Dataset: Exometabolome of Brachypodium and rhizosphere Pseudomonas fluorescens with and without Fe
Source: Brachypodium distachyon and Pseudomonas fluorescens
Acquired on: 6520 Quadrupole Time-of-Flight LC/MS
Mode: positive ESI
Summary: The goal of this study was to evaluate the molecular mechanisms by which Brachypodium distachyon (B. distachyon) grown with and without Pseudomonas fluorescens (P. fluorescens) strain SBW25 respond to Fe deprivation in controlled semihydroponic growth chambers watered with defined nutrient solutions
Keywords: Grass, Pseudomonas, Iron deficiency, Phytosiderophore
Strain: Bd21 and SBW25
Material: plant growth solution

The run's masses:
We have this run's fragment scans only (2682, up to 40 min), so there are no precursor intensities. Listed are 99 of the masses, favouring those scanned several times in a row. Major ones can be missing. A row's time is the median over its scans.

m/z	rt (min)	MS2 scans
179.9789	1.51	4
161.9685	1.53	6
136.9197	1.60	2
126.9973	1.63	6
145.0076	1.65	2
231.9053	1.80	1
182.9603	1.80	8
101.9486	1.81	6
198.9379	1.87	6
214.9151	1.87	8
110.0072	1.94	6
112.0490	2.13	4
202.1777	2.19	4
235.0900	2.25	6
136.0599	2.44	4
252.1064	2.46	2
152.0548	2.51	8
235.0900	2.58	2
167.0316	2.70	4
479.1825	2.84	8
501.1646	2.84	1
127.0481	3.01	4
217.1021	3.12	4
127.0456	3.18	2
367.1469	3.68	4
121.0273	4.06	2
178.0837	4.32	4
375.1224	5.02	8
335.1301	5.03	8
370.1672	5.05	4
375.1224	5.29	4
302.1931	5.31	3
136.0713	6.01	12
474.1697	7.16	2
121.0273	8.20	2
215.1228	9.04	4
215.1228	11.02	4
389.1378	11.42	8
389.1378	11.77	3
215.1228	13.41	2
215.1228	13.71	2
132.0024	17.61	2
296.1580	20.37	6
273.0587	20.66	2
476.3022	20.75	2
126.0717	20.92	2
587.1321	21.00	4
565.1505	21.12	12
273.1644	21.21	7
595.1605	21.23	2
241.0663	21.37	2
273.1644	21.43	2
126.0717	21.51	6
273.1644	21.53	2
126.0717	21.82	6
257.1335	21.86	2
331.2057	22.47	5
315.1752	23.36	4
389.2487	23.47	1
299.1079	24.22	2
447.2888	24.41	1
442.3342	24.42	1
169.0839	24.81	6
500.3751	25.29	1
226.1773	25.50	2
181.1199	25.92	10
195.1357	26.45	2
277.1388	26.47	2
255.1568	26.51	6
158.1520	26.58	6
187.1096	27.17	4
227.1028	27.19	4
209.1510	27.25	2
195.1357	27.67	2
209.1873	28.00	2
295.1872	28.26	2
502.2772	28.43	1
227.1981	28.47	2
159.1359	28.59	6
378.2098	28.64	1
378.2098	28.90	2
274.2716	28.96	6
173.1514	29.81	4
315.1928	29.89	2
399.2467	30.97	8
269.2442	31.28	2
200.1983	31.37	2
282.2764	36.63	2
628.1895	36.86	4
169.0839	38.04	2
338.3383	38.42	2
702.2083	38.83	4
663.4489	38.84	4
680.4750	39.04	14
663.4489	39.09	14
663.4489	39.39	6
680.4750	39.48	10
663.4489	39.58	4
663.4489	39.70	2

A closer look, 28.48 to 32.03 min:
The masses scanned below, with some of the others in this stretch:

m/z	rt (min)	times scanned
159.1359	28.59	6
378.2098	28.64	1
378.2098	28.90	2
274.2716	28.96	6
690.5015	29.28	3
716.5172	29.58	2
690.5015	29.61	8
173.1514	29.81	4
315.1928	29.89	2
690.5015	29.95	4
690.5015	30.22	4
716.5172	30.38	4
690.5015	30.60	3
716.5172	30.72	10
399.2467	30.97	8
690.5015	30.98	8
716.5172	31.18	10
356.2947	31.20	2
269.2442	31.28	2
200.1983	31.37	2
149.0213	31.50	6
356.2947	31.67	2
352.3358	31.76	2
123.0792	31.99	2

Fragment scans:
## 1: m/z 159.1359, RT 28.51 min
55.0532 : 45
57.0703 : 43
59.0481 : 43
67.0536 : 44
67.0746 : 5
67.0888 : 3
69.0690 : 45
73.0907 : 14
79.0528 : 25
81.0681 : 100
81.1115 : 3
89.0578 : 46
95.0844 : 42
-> Ion C9H19O2+, likely [M+H]+ of C9H18O2; structure open.
Candidates for C9H18O2 [M+H]+, with the chance of each:
- 0.11 9-hydroxynonan-2-one, CC(=O)CCCCCCCO
- 0.04 2-cyclohexylpropane-1,3-diol, OCC(CO)C1CCCCC1
- 0.85 not listed
Assigned peaks:
- m/z 95.0844 C7H11+
- m/z 81.0681 C6H9+
- m/z 79.0528 C6H7+
- m/z 69.0690 C5H9+ loss of C4H10O2
- m/z 67.0536 C5H7+
- m/z 59.0481 C3H7O+
- m/z 57.0703 C4H9+
- m/z 55.0532 C4H7+

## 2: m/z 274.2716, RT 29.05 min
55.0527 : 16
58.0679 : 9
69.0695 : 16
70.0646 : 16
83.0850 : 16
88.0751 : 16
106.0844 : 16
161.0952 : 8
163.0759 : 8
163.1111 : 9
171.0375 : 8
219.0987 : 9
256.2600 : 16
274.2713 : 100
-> The ion is C16H36NO2+.
Candidates, with the chance of each:
- 0.24 Lauryldiethanolamine, CCCCCCCCCCCCN(CCO)CCO as [M+H]+
- 0.10 Palmitic acid, CCCCCCCCCCCCCCCC(=O)O as [M+NH4]+
- 0.66 not listed
Assigned peaks:
- m/z 274.2713 precursor
- m/z 256.2600 C16H34NO+ loss of H2O
- m/z 106.0844 C4H12NO2+
- m/z 88.0751 C4H10NO+
- m/z 83.0850 C6H11+
- m/z 70.0646 C4H8N+
- m/z 69.0695 C5H9+
- m/z 55.0527 C4H7+

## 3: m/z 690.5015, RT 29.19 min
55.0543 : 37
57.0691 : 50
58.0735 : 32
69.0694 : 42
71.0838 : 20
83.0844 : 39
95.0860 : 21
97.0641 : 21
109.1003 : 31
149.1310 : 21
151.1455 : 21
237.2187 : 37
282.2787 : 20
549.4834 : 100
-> phosphatidylethanolamine; PE 32:1; C37H72NO8P; [M+H]+. Sum composition; the individual chains are not resolved.
Assigned peaks:
- m/z 549.4834 C35H65O4+
- m/z 237.2187 C16H29O+
- m/z 149.1310 C11H17+
- m/z 109.1003 C8H13+
- m/z 97.0641 C6H9O+
- m/z 83.0844 C6H11+
- m/z 69.0694 C5H9+
- m/z 57.0691 C4H9+
- m/z 55.0543 C4H7+

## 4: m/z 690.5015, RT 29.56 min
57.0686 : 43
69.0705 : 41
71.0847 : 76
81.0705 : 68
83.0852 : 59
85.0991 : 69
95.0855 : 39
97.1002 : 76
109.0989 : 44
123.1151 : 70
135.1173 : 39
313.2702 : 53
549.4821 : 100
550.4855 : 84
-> [M+H]+ of PE 32:1, C37H72NO8P (rule-based lipid annotation). Sum composition; the individual chains are not resolved.
Assigned peaks:
- m/z 549.4821 C35H65O4+
- m/z 313.2702 C19H37O3+
- m/z 123.1151 C9H15+
- m/z 97.1002 C7H13+
- m/z 95.0855 C7H11+
- m/z 83.0852 C6H11+
- m/z 71.0847 C5H11+
- m/z 57.0686 C4H9+

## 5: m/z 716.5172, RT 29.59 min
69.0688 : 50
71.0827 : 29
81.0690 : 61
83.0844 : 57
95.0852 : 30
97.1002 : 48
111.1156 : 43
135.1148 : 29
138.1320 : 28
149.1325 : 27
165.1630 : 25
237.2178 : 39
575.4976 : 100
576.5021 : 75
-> Level 3: PE 34:2 | C39H74NO8P | [M+H]+.
Assigned peaks:
- m/z 575.4976 C37H67O4+
- m/z 237.2178 C16H29O+
- m/z 165.1630 C12H21+
- m/z 135.1148 C10H15+
- m/z 111.1156 C8H15+
- m/z 97.1002 C7H13+
- m/z 95.0852 C7H11+
- m/z 83.0844 C6H11+
- m/z 81.0690 C6H9+
- m/z 69.0688 C5H9+

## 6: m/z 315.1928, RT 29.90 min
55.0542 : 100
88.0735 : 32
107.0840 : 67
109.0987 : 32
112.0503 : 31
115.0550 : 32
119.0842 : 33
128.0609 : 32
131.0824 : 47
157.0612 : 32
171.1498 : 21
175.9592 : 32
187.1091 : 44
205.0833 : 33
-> The ion is C20H27O3+.
Assigned peaks:
- m/z 205.0833 C12H13O3+
- m/z 187.1091 C13H15O+
- m/z 128.0609 C10H8+•
- m/z 119.0842 C9H11+
- m/z 107.0840 C8H11+
- m/z 55.0542 C4H7+

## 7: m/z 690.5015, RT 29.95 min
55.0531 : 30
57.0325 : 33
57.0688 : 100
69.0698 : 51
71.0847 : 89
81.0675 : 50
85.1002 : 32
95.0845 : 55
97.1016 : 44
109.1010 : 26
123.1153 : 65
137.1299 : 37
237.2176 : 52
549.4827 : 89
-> Fragments are those of a phosphatidylethanolamine. Mass fits PE 32:1, C37H72NO8P, as [M+H]+.
Assigned peaks:
- m/z 549.4827 C35H65O4+
- m/z 123.1153 C9H15+
- m/z 109.1010 C8H13+
- m/z 95.0845 C7H11+
- m/z 85.1002 C6H13+
- m/z 71.0847 C5H11+
- m/z 69.0698 C5H9+
- m/z 57.0688 C4H9+
- m/z 57.0325 C3H5O+
- m/z 55.0531 C4H7+

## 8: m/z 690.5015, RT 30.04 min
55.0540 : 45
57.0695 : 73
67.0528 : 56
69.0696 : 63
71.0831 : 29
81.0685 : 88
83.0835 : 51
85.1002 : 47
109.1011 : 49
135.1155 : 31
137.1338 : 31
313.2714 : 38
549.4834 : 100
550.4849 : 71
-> phosphatidylethanolamine; PE 32:1; C37H72NO8P; [M+H]+. Only the total of carbons and double bonds is known.
Assigned peaks:
- m/z 549.4834 C35H65O4+
- m/z 313.2714 C19H37O3+
- m/z 135.1155 C10H15+
- m/z 109.1011 C8H13+
- m/z 85.1002 C6H13+
- m/z 81.0685 C6H9+
- m/z 69.0696 C5H9+
- m/z 67.0528 C5H7+
- m/z 57.0695 C4H9+
- m/z 55.0540 C4H7+

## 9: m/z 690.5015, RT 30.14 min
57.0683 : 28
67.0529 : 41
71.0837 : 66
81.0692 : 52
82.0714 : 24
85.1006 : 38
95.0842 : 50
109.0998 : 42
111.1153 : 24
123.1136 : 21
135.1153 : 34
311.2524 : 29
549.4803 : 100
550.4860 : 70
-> Level 3: PE 32:1 | C37H72NO8P | [M+H]+. Only the total of carbons and double bonds is known.
Assigned peaks:
- m/z 549.4803 C35H65O4+
- m/z 135.1153 C10H15+
- m/z 111.1153 C8H15+
- m/z 109.0998 C8H13+
- m/z 95.0842 C7H11+
- m/z 85.1006 C6H13+
- m/z 81.0692 C6H9+
- m/z 67.0529 C5H7+

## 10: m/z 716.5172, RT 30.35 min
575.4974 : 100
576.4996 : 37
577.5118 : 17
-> Lipid: PE 34:2 (C39H74NO8P, [M+H]+). Sum composition; the individual chains are not resolved.
Assigned peaks:
- m/z 577.5118 C37H69O4+
- m/z 575.4974 C37H67O4+

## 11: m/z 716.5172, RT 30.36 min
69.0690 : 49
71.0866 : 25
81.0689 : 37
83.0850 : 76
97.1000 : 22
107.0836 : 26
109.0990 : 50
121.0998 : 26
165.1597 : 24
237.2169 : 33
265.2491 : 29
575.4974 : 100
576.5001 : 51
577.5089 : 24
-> [M+H]+ of PE 34:2, C39H74NO8P (rule-based lipid annotation).
Assigned peaks:
- m/z 575.4974 C37H67O4+
- m/z 265.2491 C18H33O+
- m/z 121.0998 C9H13+
- m/z 107.0836 C8H11+
- m/z 97.1000 C7H13+
- m/z 83.0850 C6H11+
- m/z 81.0689 C6H9+
- m/z 69.0690 C5H9+

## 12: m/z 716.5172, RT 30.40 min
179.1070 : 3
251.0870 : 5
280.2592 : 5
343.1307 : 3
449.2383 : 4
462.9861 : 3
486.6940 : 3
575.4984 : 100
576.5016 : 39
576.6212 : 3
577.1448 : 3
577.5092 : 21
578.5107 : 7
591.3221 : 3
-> Fragments are those of a phosphatidylethanolamine. Mass fits PE 34:2, C39H74NO8P, as [M+H]+.
Assigned peaks:
- m/z 575.4984 C37H67O4+

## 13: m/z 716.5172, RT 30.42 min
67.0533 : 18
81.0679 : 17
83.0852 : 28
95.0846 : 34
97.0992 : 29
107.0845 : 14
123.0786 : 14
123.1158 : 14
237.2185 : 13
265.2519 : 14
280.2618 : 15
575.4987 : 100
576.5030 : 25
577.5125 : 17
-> PE 34:2, C39H74NO8P, [M+H]+; phosphatidylethanolamine by its class-specific fragments. Only the total of carbons and double bonds is known.
Assigned peaks:
- m/z 577.5125 C37H69O4+
- m/z 575.4987 C37H67O4+
- m/z 280.2618 C18H34NO+
- m/z 265.2519 C18H33O+
- m/z 237.2185 C16H29O+
- m/z 123.1158 C9H15+
- m/z 123.0786 C8H11O+
- m/z 107.0845 C8H11+
- m/z 95.0846 C7H11+
- m/z 83.0852 C6H11+
- m/z 67.0533 C5H7+

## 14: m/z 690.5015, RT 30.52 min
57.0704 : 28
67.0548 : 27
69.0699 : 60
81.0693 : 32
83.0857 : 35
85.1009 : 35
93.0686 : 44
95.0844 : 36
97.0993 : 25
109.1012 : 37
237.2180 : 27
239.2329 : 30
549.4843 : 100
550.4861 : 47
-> [M+H]+ of PE 32:1, C37H72NO8P (rule-based lipid annotation).
Assigned peaks:
- m/z 549.4843 C35H65O4+
- m/z 237.2180 C16H29O+
- m/z 109.1012 C8H13+
- m/z 97.0993 C7H13+
- m/z 95.0844 C7H11+
- m/z 93.0686 C7H9+
- m/z 85.1009 C6H13+
- m/z 83.0857 C6H11+
- m/z 81.0693 C6H9+
- m/z 69.0699 C5H9+
- m/z 57.0704 C4H9+

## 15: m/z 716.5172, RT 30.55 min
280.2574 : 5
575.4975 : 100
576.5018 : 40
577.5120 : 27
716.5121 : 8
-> phosphatidylethanolamine; PE 34:2; C39H74NO8P; [M+H]+.
Assigned peaks:
- m/z 716.5121 precursor
- m/z 577.5120 C37H69O4+
- m/z 575.4975 C37H67O4+

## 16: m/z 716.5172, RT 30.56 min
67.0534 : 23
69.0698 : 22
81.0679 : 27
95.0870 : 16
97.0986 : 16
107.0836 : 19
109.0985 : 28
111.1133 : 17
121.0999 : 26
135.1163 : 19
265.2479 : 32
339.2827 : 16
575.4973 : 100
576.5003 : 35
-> [M+H]+ of PE 34:2, C39H74NO8P (rule-based lipid annotation). Only the total of carbons and double bonds is known.
Assigned peaks:
- m/z 575.4973 C37H67O4+
- m/z 135.1163 C10H15+
- m/z 121.0999 C9H13+
- m/z 107.0836 C8H11+
- m/z 69.0698 C5H9+
- m/z 67.0534 C5H7+

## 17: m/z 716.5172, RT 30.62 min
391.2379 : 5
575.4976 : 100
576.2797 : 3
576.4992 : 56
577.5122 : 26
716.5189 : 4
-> PE 34:2, C39H74NO8P, [M+H]+; phosphatidylethanolamine by its class-specific fragments. Sum composition; the individual chains are not resolved.
Assigned peaks:
- m/z 716.5189 precursor
- m/z 577.5122 C37H69O4+
- m/z 575.4976 C37H67O4+

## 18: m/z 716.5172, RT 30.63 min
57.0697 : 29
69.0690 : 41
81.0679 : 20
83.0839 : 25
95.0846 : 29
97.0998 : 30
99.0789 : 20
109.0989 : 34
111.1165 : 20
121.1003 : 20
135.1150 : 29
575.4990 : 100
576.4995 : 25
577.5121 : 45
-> Lipid: PE 34:2 (C39H74NO8P, [M+H]+). Only the total of carbons and double bonds is known.
Assigned peaks:
- m/z 577.5121 C37H69O4+
- m/z 575.4990 C37H67O4+
- m/z 135.1150 C10H15+
- m/z 121.1003 C9H13+
- m/z 111.1165 C8H15+
- m/z 99.0789 C6H11O+
- m/z 97.0998 C7H13+
- m/z 95.0846 C7H11+
- m/z 83.0839 C6H11+
- m/z 69.0690 C5H9+
- m/z 57.0697 C4H9+

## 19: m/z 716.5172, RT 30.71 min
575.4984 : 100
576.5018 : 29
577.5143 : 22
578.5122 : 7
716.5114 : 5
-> phosphatidylethanolamine; PE 34:2; C39H74NO8P; [M+H]+. Only the total of carbons and double bonds is known.
Assigned peaks:
- m/z 716.5114 precursor
- m/z 578.5122 C36H68NO4+
- m/z 577.5143 C37H69O4+
- m/z 575.4984 C37H67O4+

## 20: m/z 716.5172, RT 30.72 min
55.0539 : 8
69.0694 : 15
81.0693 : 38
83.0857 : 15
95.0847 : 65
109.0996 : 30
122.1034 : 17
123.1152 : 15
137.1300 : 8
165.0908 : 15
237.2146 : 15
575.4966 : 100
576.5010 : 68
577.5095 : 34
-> [M+H]+ of PE 34:2, C39H74NO8P (rule-based lipid annotation).
Assigned peaks:
- m/z 575.4966 C37H67O4+
- m/z 123.1152 C9H15+
- m/z 109.0996 C8H13+
- m/z 95.0847 C7H11+
- m/z 83.0857 C6H11+
- m/z 81.0693 C6H9+
- m/z 69.0694 C5H9+
- m/z 55.0539 C4H7+

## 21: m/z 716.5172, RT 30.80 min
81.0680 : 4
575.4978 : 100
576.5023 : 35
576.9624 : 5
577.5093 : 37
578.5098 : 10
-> [M+H]+ of PE 34:2, C39H74NO8P (rule-based lipid annotation). Sum composition; the individual chains are not resolved.
Assigned peaks:
- m/z 575.4978 C37H67O4+

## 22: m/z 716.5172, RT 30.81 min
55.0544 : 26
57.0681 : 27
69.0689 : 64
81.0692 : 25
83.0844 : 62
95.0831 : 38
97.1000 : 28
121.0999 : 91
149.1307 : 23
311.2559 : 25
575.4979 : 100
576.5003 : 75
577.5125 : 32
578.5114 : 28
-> Level 3: PE 34:2 | C39H74NO8P | [M+H]+. Only the total of carbons and double bonds is known.
Assigned peaks:
- m/z 578.5114 C36H68NO4+
- m/z 577.5125 C37H69O4+
- m/z 575.4979 C37H67O4+
- m/z 311.2559 C19H35O3+
- m/z 149.1307 C11H17+
- m/z 121.0999 C9H13+
- m/z 97.1000 C7H13+
- m/z 83.0844 C6H11+
- m/z 81.0692 C6H9+
- m/z 69.0689 C5H9+
- m/z 55.0544 C4H7+

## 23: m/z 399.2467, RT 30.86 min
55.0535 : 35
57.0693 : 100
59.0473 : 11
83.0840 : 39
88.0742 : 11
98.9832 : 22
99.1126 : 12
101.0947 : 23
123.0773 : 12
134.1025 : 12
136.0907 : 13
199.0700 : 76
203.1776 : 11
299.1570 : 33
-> C18H39O7P, seen as [M+H]+; assigned to Tri(butoxyethyl)phosphate, CCCCOCCOP(=O)(OCCOCCCC)OCCOCCCC. Class: Organic phosphoric acids and derivatives.
Candidates for C18H39O7P [M+H]+, with the chance of each:
- 0.93 Tri(butoxyethyl)phosphate, CCCCOCCOP(=O)(OCCOCCCC)OCCOCCCC
- 0.07 not listed
Assigned peaks:
- m/z 203.1776 C15H23+
- m/z 199.0700 C6H16O5P+
- m/z 101.0947 C6H13O+ (piece *CCOCCCC)
- m/z 98.9832 H4O4P+
- m/z 83.0840 C6H11+
- m/z 57.0693 C4H9+ (piece *CCCC)
- m/z 55.0535 C4H7+

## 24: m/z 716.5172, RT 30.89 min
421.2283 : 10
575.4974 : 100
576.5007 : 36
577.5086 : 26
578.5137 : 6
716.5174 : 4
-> phosphatidylethanolamine; PE 34:2; C39H74NO8P; [M+H]+. Only the total of carbons and double bonds is known.
Assigned peaks:
- m/z 716.5174 precursor
- m/z 575.4974 C37H67O4+

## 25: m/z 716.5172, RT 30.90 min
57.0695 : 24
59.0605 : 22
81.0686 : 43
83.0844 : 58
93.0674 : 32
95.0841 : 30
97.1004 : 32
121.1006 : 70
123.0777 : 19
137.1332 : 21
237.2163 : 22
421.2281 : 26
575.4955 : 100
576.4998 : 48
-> phosphatidylethanolamine; PE 34:2; C39H74NO8P; [M+H]+. Only the total of carbons and double bonds is known.
Assigned peaks:
- m/z 575.4955 C37H67O4+
- m/z 121.1006 C9H13+
- m/z 97.1004 C7H13+
- m/z 95.0841 C7H11+
- m/z 83.0844 C6H11+
- m/z 81.0686 C6H9+
- m/z 57.0695 C4H9+

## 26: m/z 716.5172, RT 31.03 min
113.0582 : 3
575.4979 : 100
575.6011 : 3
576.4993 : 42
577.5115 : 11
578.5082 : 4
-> Fragments are those of a phosphatidylethanolamine. Mass fits PE 34:2, C39H74NO8P, as [M+H]+. Sum composition; the individual chains are not resolved.
Assigned peaks:
- m/z 578.5082 C36H68NO4+
- m/z 577.5115 C37H69O4+
- m/z 575.4979 C37H67O4+

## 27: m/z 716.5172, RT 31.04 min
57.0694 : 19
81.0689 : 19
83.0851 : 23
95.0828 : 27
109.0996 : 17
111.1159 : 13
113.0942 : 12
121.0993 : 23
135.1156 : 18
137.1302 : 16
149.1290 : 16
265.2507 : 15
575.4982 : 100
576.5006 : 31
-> Lipid: PE 34:2 (C39H74NO8P, [M+H]+).
Assigned peaks:
- m/z 575.4982 C37H67O4+
- m/z 265.2507 C18H33O+
- m/z 137.1302 C10H17+
- m/z 135.1156 C10H15+
- m/z 121.0993 C9H13+
- m/z 113.0942 C7H13O+
- m/z 111.1159 C8H15+
- m/z 109.0996 C8H13+
- m/z 83.0851 C6H11+
- m/z 81.0689 C6H9+
- m/z 57.0694 C4H9+

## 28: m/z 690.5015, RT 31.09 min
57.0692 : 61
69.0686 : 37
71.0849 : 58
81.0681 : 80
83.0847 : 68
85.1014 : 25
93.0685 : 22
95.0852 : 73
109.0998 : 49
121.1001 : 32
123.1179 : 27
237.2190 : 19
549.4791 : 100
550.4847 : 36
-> Lipid: PE 32:1 (C37H72NO8P, [M+H]+).
Assigned peaks:
- m/z 237.2190 C16H29O+
- m/z 121.1001 C9H13+
- m/z 109.0998 C8H13+
- m/z 95.0852 C7H11+
- m/z 93.0685 C7H9+
- m/z 85.1014 C6H13+
- m/z 83.0847 C6H11+
- m/z 71.0849 C5H11+
- m/z 69.0686 C5H9+
- m/z 57.0692 C4H9+

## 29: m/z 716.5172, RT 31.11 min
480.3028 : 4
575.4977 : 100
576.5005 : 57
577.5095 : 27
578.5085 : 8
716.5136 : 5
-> Lipid: PE 34:2 (C39H74NO8P, [M+H]+). Sum composition; the individual chains are not resolved.
Assigned peaks:
- m/z 716.5136 precursor
- m/z 578.5085 C36H68NO4+
- m/z 575.4977 C37H67O4+
- m/z 480.3028 C23H47NO7P+

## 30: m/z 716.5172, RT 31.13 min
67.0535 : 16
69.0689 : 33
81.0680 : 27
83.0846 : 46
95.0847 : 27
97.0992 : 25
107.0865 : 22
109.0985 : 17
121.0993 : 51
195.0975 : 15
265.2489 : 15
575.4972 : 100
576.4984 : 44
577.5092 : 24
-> Lipid: PE 34:2 (C39H74NO8P, [M+H]+). Sum composition; the individual chains are not resolved.
Assigned peaks:
- m/z 575.4972 C37H67O4+
- m/z 265.2489 C18H33O+
- m/z 121.0993 C9H13+
- m/z 95.0847 C7H11+
- m/z 83.0846 C6H11+
- m/z 69.0689 C5H9+
- m/z 67.0535 C5H7+

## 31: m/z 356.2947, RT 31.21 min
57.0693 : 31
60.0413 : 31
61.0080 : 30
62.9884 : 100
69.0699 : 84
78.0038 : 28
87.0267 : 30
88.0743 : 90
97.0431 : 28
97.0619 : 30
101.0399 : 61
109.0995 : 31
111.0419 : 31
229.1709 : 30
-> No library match. Ranked ion formulas (unconfirmed): C21H42NOS+, score 0.32. Small ions: 88.0743 C4H10NO+, 69.0699 C5H9+, 57.0693 C4H9+.

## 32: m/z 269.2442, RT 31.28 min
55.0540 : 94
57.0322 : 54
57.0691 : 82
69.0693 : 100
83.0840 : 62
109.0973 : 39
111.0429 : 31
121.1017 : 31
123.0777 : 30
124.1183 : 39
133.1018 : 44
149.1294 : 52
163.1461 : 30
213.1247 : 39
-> Ion formula probably C17H33O2+. Some main peaks are unassigned, so the spectrum may be mixed.

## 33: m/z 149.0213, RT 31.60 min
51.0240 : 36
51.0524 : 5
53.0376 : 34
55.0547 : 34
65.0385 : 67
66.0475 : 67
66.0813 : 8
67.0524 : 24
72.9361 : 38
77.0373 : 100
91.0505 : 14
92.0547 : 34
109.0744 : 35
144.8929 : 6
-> Ion formula probably C8H5O3+. A better scan would help confirm this. Some main peaks are unassigned, so the spectrum may be mixed.

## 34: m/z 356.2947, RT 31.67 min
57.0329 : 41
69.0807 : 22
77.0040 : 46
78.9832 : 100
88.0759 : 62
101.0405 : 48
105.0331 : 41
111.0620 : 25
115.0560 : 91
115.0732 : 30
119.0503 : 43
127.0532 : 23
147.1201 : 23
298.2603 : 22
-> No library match. No confident formula. Small ions: 127.0532 C10H7+, 88.0759 C4H10NO+, 57.0329 C3H5O+.

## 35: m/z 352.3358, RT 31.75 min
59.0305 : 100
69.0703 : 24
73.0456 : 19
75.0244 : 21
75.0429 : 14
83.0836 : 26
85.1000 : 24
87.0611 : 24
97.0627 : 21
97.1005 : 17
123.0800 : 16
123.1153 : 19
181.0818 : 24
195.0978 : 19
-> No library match. No confident formula. Small ions: 123.1153 C9H15+, 123.0800 C8H11O+, 97.1005 C7H13+, 85.1000 C6H13+, 75.0429 C3H7O2+, 69.0703 C5H9+.

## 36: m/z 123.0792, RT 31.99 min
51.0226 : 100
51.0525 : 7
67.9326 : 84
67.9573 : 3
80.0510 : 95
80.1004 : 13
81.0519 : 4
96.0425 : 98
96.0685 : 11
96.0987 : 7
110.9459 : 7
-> Ion formula probably C8H11O+. Some main peaks are unassigned, so the spectrum may be mixed.

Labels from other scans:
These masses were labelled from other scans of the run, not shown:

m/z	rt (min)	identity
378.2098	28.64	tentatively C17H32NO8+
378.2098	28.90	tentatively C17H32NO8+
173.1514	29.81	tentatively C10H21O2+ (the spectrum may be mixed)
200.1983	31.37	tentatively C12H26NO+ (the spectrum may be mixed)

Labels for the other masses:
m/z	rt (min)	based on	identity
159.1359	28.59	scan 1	probably C9H18O2 [M+H]+
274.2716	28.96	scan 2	C16H36NO2+
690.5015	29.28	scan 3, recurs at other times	PE 32:1, C37H72NO8P [M+H]+ (perhaps background, or a peak's tail)
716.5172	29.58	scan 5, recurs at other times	PE 34:2, C39H74NO8P [M+H]+ (perhaps background, or a peak's tail)
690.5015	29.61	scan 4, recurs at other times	PE 32:1, C37H72NO8P [M+H]+ (perhaps background, or a peak's tail)
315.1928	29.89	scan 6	C20H27O3+
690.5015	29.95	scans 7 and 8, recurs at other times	PE 32:1, C37H72NO8P [M+H]+ (perhaps background, or a peak's tail)
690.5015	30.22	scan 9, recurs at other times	PE 32:1, C37H72NO8P [M+H]+ (perhaps background, or a peak's tail)
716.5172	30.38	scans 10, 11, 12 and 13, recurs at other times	PE 34:2, C39H74NO8P [M+H]+ (perhaps background, or a peak's tail)
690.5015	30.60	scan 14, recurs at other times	PE 32:1, C37H72NO8P [M+H]+ (perhaps background, or a peak's tail)
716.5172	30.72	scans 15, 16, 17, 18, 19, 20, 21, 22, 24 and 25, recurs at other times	PE 34:2, C39H74NO8P [M+H]+ (perhaps background, or a peak's tail)
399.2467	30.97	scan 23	Tri(butoxyethyl)phosphate, C18H39O7P [M+H]+, usually a lab contaminant
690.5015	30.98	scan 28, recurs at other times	PE 32:1, C37H72NO8P [M+H]+ (perhaps background, or a peak's tail)
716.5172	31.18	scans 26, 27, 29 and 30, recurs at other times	PE 34:2, C39H74NO8P [M+H]+ (perhaps background, or a peak's tail)
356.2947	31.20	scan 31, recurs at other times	unlabelled (perhaps background, or a peak's tail)
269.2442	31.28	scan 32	tentatively C17H33O2+ (the spectrum may be mixed)
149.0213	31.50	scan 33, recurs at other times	tentatively C8H5O3+ (the spectrum may be mixed) (perhaps background, or a peak's tail)
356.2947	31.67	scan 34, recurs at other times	unlabelled (perhaps background, or a peak's tail)
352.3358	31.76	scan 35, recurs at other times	unlabelled (perhaps background, or a peak's tail)
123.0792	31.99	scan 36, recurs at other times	tentatively C8H11O+ (the spectrum may be mixed) (perhaps background, or a peak's tail)